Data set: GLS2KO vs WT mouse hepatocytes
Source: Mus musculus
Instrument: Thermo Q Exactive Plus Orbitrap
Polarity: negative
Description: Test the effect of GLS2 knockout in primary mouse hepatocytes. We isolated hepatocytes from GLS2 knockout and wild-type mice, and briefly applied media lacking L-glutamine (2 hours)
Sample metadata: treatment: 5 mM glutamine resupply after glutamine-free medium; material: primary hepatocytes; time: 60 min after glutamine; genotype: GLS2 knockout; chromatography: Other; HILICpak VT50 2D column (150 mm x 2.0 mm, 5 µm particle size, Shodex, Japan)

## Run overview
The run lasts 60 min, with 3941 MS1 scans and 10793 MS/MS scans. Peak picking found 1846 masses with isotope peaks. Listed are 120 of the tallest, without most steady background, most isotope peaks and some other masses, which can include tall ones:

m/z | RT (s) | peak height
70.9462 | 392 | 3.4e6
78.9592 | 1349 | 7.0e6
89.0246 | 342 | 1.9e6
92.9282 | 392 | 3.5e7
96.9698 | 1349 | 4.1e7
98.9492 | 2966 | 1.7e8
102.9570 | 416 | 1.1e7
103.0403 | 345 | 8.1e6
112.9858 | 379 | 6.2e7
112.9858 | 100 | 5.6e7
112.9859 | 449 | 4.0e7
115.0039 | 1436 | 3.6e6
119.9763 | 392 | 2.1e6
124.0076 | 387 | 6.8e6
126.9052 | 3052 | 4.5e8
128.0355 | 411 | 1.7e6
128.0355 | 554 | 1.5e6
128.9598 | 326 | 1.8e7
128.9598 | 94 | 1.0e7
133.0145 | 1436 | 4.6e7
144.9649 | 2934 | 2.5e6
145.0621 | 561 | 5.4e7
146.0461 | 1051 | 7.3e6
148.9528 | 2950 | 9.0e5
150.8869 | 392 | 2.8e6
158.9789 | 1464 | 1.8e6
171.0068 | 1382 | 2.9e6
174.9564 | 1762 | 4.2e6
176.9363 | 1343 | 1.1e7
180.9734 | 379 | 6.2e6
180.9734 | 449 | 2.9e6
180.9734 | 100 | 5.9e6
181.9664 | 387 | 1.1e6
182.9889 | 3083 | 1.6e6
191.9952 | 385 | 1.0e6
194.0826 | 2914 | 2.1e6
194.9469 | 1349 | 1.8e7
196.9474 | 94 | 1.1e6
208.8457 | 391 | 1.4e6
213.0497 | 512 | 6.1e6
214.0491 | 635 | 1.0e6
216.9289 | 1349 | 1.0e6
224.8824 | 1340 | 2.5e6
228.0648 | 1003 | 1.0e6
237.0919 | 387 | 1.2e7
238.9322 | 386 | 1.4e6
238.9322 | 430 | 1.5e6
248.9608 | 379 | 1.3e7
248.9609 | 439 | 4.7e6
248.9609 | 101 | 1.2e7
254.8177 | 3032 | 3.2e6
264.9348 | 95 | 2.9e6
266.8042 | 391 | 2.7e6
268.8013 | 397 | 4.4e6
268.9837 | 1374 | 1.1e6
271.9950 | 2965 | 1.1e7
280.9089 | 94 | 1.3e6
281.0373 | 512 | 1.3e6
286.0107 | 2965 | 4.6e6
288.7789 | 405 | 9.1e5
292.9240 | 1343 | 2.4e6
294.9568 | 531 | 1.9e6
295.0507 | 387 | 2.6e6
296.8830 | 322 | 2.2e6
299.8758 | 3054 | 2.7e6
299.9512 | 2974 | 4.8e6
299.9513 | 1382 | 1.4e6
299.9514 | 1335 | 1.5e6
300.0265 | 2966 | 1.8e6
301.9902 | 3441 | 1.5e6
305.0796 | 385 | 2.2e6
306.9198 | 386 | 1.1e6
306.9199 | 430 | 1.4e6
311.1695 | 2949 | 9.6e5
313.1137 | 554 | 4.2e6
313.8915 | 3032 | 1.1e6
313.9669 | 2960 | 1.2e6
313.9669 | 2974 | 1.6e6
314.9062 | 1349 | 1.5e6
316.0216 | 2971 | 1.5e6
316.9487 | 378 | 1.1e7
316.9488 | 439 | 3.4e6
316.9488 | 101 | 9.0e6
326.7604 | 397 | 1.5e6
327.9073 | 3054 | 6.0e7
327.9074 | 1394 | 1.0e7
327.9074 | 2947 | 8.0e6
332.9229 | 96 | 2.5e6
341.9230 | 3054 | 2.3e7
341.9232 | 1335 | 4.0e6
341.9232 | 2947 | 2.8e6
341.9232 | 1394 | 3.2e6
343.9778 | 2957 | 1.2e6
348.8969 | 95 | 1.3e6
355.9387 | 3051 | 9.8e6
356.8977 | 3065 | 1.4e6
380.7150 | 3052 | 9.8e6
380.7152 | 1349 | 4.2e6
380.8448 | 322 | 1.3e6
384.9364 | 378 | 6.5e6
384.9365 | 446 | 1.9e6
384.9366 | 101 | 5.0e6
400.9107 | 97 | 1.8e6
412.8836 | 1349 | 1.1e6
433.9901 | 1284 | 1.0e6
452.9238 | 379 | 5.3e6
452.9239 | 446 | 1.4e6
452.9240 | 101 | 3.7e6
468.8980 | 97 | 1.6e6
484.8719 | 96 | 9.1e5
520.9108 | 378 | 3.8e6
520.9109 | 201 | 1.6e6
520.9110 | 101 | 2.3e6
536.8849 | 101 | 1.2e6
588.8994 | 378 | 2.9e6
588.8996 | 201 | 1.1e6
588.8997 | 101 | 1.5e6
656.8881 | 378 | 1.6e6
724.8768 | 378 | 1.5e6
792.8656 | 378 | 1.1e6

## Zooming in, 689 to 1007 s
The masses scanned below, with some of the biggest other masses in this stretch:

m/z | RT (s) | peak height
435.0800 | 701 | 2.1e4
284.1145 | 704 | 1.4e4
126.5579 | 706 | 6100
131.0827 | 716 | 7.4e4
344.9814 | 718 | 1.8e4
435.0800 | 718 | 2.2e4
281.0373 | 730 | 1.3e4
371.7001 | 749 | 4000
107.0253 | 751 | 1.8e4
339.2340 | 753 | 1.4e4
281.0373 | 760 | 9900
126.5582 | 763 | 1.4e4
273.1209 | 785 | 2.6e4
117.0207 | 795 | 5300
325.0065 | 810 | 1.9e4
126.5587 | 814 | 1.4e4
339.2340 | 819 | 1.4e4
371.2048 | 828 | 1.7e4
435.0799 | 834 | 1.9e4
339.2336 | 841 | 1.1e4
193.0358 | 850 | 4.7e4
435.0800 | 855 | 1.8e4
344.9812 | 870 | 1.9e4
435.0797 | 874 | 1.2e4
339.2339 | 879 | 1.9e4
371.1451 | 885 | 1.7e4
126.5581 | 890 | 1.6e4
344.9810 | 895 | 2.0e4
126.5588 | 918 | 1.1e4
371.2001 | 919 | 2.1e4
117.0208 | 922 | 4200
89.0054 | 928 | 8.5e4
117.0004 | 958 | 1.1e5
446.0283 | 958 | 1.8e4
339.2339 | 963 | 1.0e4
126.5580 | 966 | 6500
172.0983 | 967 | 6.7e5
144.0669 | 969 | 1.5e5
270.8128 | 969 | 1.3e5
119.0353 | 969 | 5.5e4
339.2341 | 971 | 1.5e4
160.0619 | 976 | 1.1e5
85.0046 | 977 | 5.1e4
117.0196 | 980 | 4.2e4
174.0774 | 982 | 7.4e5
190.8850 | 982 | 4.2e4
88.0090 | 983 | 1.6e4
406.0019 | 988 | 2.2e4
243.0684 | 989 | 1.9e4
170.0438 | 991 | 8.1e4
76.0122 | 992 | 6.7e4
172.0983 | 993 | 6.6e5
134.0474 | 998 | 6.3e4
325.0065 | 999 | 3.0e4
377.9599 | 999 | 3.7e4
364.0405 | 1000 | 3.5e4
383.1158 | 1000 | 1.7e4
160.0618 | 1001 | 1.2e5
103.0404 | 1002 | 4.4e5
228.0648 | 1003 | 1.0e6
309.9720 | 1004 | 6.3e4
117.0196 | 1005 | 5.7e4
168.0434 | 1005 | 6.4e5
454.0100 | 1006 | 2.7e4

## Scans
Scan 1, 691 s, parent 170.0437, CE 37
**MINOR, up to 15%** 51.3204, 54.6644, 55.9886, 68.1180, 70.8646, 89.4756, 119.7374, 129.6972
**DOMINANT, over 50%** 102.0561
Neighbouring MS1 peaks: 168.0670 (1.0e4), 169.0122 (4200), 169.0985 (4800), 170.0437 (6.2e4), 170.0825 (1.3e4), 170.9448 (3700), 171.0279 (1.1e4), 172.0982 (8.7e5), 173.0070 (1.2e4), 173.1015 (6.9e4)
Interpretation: Composition C5H9NNaO4-; not identified further. Another ion of the same compound would help confirm this. (p = 0.91).
Peaks:
  102.0561 = C4H8NO2- (loss of CHNaO2)

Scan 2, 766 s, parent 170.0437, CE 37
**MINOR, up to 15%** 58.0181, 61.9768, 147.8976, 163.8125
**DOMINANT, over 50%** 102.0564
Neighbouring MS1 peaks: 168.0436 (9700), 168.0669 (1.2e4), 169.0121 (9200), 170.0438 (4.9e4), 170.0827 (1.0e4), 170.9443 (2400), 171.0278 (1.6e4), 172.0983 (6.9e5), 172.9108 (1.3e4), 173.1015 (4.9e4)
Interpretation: Best ion formula, uncertain: C5H9NNaO4-. Another ion of the same compound would help confirm this. (p = 0.87).
Peaks:
  102.0564 = C4H8NO2- (loss of CHNaO2)

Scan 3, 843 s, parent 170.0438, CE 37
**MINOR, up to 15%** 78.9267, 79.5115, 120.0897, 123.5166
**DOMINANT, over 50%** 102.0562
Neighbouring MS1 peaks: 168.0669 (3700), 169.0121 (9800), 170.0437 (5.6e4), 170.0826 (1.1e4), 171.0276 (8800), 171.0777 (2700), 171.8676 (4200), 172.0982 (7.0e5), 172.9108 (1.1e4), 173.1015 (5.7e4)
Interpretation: Best ion formula, uncertain: C5H9NNaO4-. Another ion of the same compound would help confirm this. (p = 0.87).
Peaks:
  102.0562 = C4H8NO2- (loss of CHNaO2)

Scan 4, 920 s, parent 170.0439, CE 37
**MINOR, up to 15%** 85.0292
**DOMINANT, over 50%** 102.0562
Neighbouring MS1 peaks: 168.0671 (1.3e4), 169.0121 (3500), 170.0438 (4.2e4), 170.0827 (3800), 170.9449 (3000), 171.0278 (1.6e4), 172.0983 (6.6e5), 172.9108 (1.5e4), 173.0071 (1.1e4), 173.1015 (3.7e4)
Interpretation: Best ion formula, uncertain: C5H9NNaO4-. Another ion of the same compound would help confirm this. (p = 0.82).
Peaks:
  102.0562 = C4H8NO2- (loss of CHNaO2)
  85.0292 = C4H5O2- (loss of CH4NNaO2)

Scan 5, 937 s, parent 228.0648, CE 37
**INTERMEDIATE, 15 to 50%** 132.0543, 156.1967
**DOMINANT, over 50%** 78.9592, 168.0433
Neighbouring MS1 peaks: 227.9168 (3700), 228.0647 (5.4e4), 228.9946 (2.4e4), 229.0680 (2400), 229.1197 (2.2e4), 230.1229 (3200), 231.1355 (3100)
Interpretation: Composition C6H15NO6P-; not identified further. (p = 0.98).
Peaks:
  168.0433 = C4H11NO4P- (loss of C2H4O2)
  78.9592 = O3P-

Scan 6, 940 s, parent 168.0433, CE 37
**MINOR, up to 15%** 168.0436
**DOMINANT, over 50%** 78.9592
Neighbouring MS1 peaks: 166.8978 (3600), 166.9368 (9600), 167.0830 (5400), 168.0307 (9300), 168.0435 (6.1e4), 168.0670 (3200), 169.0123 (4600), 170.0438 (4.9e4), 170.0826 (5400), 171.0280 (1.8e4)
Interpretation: Comes out with scan 5, whose fragments include this mass, so it may be a piece formed before the scan. Going by this scan only: Composition C4H11NO4P-; not identified further. Another ion of the same compound would help confirm this. (p = 0.96).
Peaks:
  168.0436 = C4H11NO4P- precursor
  78.9592 = O3P- (loss of C4H11NO)

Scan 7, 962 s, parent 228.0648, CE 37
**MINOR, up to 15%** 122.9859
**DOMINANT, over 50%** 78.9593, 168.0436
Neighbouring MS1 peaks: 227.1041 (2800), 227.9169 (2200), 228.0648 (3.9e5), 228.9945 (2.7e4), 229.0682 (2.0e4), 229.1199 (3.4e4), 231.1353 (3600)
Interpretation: Composition C6H15NO6P-; not identified further. (p = 1.00).
Peaks:
  168.0436 = C4H11NO4P- (loss of C2H4O2)
  122.9859 = C2H4O4P-
  78.9593 = O3P-

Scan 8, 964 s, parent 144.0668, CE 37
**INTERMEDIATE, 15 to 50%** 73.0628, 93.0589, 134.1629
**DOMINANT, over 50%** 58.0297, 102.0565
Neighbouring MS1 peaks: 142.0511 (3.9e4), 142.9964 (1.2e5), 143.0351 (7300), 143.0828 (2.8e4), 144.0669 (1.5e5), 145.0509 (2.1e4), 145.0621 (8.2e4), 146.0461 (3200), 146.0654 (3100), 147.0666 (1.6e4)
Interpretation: Likely formula C6H11NO3 ([M-H]-, ion C6H10NO3-). (p = 0.98).
Peaks:
  102.0565 = C4H8NO2- (loss of C2H2O)
  58.0297 = C2H4NO- (loss of C4H6O2)
Chance of each structure for C6H11NO3 [M-H]-:
  4-acetamidobutanoate, CC(=O)NCCCC(=O)O: 0.20
  2-acetamidobutanoic acid, CCC(NC(C)=O)C(=O)O: 0.06
  3-acetamidobutanoic acid, CC(=O)NC(C)CC(=O)O: 0.06
  N-acetyl-2-methylalanine, CC(=O)NC(C)(C)C(=O)O: 0.03
  not listed: 0.65

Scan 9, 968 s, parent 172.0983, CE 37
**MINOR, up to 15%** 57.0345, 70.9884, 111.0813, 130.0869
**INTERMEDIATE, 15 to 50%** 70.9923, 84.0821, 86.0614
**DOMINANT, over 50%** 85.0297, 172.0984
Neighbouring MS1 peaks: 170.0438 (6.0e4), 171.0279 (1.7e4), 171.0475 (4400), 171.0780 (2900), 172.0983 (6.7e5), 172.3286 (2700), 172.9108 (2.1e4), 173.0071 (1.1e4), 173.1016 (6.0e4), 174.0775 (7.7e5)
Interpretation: Composition C8H14NO3-; not identified further. (p = 1.00).
Peaks:
  172.0984 = C8H14NO3- precursor
  130.0869 = C6H12NO2- (loss of C2H2O)
  111.0813 = C7H11O- (loss of CH3NO2)
  86.0614 = C4H8NO- (loss of C4H6O2)
  85.0297 = C4H5O2- (loss of C4H9NO)
  84.0821 = C5H10N- (loss of C3H4O3)
  57.0345 = C3H5O-

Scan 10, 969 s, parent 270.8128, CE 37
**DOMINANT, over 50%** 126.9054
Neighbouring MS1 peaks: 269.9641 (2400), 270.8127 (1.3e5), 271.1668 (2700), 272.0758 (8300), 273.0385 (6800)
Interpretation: Likely inorganic or metal-containing ion. (p = 0.65)

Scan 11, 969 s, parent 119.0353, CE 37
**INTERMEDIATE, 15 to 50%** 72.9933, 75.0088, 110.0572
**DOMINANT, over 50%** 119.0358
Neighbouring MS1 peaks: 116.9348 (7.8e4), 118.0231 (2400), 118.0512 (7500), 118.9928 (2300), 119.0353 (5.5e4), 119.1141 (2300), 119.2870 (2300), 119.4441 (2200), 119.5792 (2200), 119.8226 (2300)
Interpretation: Composition C4H7O4-; not identified further. (p = 1.00).
Peaks:
  119.0358 = C4H7O4- precursor
  75.0088 = C2H3O3- (loss of C2H4O)
  72.9933 = C2HO3- (loss of C2H6O)

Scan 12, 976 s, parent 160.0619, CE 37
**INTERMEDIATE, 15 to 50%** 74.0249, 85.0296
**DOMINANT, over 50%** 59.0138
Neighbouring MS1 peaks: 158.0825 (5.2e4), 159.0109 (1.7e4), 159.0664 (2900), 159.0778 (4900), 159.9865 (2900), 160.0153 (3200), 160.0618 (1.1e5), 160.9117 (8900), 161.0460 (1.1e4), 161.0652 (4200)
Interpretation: Composition C6H10NO4-; not identified further. (p = 1.00).
Peaks:
  85.0296 = C4H5O2- (loss of C2H5NO2)
  74.0249 = C2H4NO2- (loss of C4H6O2)
  59.0138 = C2H3O2-

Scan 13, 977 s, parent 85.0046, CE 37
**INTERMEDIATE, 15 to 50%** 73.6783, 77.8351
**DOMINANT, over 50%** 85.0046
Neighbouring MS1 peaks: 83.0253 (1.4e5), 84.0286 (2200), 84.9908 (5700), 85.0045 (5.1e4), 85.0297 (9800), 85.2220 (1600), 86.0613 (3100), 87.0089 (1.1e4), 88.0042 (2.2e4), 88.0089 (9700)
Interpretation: Composition C2HN2O2-; not identified further. A better scan would help confirm this.

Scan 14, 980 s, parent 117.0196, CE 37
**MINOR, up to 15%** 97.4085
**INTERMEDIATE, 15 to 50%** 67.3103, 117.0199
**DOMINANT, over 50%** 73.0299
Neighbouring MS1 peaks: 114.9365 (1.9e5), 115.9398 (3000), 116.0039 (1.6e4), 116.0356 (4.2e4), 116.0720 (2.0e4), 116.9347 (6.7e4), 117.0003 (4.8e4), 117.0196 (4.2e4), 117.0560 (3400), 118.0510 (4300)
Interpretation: Likely formula C4H6O4 ([M-H]-, ion C4H5O4-). A better scan would help confirm this. (p = 0.90) The spectrum may be mixed.
Peaks:
  117.0199 = C4H5O4- precursor
  73.0299 = C3H5O2- (loss of CO2)
Chance of each structure for C4H6O4 [M-H]-:
  Succinic acid, O=C(O)CCC(=O)O: 0.32
  2-(2-hydroxyoxiran-2-yl)acetic acid, O=C(O)CC1(O)CO1: 0.07
  not listed: 0.61

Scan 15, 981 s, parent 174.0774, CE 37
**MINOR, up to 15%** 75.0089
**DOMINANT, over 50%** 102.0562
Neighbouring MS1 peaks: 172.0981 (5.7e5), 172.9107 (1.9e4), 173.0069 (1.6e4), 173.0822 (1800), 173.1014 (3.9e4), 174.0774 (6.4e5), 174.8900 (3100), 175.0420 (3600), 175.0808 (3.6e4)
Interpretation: Likely formula C7H13NO4 ([M-H]-, ion C7H12NO4-). (p = 0.98).
Peaks:
  102.0562 = C4H8NO2- (loss of C3H4O2)
  75.0089 = C2H3O3- (loss of C5H9NO)

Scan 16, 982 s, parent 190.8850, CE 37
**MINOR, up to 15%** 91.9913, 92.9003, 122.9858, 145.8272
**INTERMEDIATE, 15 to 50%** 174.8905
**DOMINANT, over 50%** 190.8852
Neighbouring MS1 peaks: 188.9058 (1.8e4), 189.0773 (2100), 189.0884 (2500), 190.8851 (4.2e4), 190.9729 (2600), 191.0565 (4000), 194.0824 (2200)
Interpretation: Likely inorganic or metal-containing ion. (p = 0.65)

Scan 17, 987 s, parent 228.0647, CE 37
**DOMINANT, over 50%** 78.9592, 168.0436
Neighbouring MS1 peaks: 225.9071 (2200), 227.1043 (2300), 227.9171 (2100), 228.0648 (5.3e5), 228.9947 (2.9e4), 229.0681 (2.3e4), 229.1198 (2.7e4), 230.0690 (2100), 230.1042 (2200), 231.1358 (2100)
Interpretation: Composition C6H15NO6P-; not identified further. (p = 1.00).
Peaks:
  168.0436 = C4H11NO4P- (loss of C2H4O2)
  78.9592 = O3P-

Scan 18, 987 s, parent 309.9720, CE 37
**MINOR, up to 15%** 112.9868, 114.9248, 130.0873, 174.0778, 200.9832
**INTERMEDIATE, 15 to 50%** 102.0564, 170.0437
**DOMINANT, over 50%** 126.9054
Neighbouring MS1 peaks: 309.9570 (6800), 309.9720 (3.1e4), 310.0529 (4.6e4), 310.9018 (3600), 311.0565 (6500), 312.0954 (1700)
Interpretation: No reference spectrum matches. No formula scored well. The spectrum may be mixed.

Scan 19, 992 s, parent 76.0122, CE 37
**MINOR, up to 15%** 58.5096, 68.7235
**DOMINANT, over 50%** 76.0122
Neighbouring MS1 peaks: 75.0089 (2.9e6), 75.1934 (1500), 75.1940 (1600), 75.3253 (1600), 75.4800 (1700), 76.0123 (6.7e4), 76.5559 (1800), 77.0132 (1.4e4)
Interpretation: Composition C2H3O3-; not identified further. The selected precursor is its M+1 isotope peak.

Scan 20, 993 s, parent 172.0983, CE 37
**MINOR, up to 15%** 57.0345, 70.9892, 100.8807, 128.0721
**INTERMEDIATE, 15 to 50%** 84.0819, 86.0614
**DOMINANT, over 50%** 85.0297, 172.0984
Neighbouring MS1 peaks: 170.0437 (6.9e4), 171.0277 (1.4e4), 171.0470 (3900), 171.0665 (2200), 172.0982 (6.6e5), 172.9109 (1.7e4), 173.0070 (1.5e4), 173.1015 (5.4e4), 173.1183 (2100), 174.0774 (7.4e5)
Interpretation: Composition C8H14NO3-; not identified further. (p = 1.00).
Peaks:
  172.0984 = C8H14NO3- precursor
  128.0721 = C6H10NO2- (loss of C2H4O)
  86.0614 = C4H8NO- (loss of C4H6O2)
  85.0297 = C4H5O2- (loss of C4H9NO)
  84.0819 = C5H10N- (loss of C3H4O3)
  57.0345 = C3H5O-

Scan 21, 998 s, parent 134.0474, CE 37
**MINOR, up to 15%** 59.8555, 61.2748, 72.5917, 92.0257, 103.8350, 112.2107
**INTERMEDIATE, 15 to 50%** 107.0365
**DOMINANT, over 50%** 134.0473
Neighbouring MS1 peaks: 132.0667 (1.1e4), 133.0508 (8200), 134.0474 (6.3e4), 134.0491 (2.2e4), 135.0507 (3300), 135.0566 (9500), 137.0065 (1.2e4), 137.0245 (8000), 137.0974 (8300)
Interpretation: Composition C5H4N5-; not identified further. (p = 1.00).
Peaks:
  134.0473 = C5H4N5- precursor
  107.0365 = C4H3N4- (loss of HCN)
  92.0257 = C4H2N3- (loss of CH2N2)

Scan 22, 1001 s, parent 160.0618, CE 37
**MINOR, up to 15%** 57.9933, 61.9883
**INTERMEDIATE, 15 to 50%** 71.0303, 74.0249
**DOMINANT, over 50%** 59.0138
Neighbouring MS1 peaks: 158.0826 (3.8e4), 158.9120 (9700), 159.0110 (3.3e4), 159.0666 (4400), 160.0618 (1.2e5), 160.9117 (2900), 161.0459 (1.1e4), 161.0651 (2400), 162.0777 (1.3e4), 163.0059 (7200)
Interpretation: Composition C6H10NO4-; not identified further. (p = 1.00).
Peaks:
  74.0249 = C2H4NO2- (loss of C4H6O2)
  59.0138 = C2H3O2-
  57.9933 = CNO2-

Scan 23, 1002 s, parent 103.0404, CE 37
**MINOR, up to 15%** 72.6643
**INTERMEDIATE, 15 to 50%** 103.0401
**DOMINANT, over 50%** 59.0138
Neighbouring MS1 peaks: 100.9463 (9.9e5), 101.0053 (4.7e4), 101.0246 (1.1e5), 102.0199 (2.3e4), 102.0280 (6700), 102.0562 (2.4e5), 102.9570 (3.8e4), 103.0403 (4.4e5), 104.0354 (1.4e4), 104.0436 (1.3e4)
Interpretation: Composition C4H7O3-; not identified further. A better scan would help confirm this. (p = 0.98).
Peaks:
  103.0401 = C4H7O3- precursor
  59.0138 = C2H3O2- (loss of C2H4O)

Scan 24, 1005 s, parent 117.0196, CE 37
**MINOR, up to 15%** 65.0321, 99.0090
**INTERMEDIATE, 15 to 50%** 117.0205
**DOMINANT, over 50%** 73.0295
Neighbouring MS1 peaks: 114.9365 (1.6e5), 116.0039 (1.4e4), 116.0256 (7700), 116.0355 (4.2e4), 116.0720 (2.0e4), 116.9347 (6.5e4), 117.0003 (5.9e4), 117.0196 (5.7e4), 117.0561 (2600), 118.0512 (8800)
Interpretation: Likely formula C4H6O4 ([M-H]-, ion C4H5O4-). (p = 0.97).
Peaks:
  117.0205 = C4H5O4- precursor
  99.0090 = C4H3O3- (loss of H2O)
  73.0295 = C3H5O2- (loss of CO2)
Chance of each structure for C4H6O4 [M-H]-:
  Succinic acid, O=C(O)CCC(=O)O: 0.43
  CC(O)C(=O)C(=O)O: 0.05
  not listed: 0.52

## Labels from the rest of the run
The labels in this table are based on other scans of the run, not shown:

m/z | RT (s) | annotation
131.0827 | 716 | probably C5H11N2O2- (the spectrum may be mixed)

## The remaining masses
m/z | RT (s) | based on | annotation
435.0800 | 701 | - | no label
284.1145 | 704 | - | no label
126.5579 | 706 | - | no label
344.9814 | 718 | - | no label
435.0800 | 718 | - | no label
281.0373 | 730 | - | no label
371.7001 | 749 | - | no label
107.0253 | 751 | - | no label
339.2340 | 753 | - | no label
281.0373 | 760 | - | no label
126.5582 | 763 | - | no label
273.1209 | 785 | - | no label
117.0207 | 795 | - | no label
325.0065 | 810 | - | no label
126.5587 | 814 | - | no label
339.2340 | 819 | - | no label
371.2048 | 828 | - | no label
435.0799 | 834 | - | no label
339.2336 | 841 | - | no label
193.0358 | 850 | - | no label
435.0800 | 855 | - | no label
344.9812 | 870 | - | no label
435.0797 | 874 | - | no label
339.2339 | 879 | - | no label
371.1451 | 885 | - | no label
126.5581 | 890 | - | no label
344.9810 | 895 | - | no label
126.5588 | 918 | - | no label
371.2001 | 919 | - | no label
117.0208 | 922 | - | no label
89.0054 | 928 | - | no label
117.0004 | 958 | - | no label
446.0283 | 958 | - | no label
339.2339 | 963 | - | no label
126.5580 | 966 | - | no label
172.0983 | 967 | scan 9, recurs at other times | C8H14NO3- (perhaps background, or a peak's tail)
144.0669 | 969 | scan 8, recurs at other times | probably C6H11NO3 [M-H]- (perhaps background, or a peak's tail)
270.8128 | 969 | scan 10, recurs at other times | probably an inorganic or metal-containing ion (perhaps background, or a peak's tail)
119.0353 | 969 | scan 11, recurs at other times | C4H7O4- (perhaps background, or a peak's tail)
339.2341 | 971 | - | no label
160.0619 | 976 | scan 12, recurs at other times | C6H10NO4- (perhaps background, or a peak's tail)
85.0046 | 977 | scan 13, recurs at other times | probably C2HN2O2- (perhaps background, or a peak's tail)
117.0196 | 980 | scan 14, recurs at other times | probably C4H6O4 [M-H]- (the spectrum may be mixed) (perhaps background, or a peak's tail)
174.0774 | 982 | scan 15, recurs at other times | probably C7H13NO4 [M-H]- (perhaps background, or a peak's tail)
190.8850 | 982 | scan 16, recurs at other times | probably an inorganic or metal-containing ion (perhaps background, or a peak's tail)
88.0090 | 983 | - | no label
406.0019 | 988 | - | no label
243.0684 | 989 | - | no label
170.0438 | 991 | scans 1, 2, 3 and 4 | probably C5H9NNaO4-
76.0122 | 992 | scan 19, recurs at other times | perhaps an isotope peak of C2H3O3- (perhaps background, or a peak's tail)
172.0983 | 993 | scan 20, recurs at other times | C8H14NO3- (perhaps background, or a peak's tail)
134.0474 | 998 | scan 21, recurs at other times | C5H4N5- (perhaps background, or a peak's tail)
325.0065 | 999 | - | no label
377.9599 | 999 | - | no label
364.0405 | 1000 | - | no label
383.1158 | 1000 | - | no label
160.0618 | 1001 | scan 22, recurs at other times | C6H10NO4- (perhaps background, or a peak's tail)
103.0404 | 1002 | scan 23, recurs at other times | probably C4H7O3- (perhaps background, or a peak's tail)
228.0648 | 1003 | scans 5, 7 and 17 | C6H15NO6P-
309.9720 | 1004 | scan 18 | no label
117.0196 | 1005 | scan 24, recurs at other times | probably C4H6O4 [M-H]- (perhaps background, or a peak's tail)
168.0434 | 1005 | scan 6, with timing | C4H11NO4P-, probably an in-source fragment of the molecule that gives 228.0648 (C6H15NO6P-)
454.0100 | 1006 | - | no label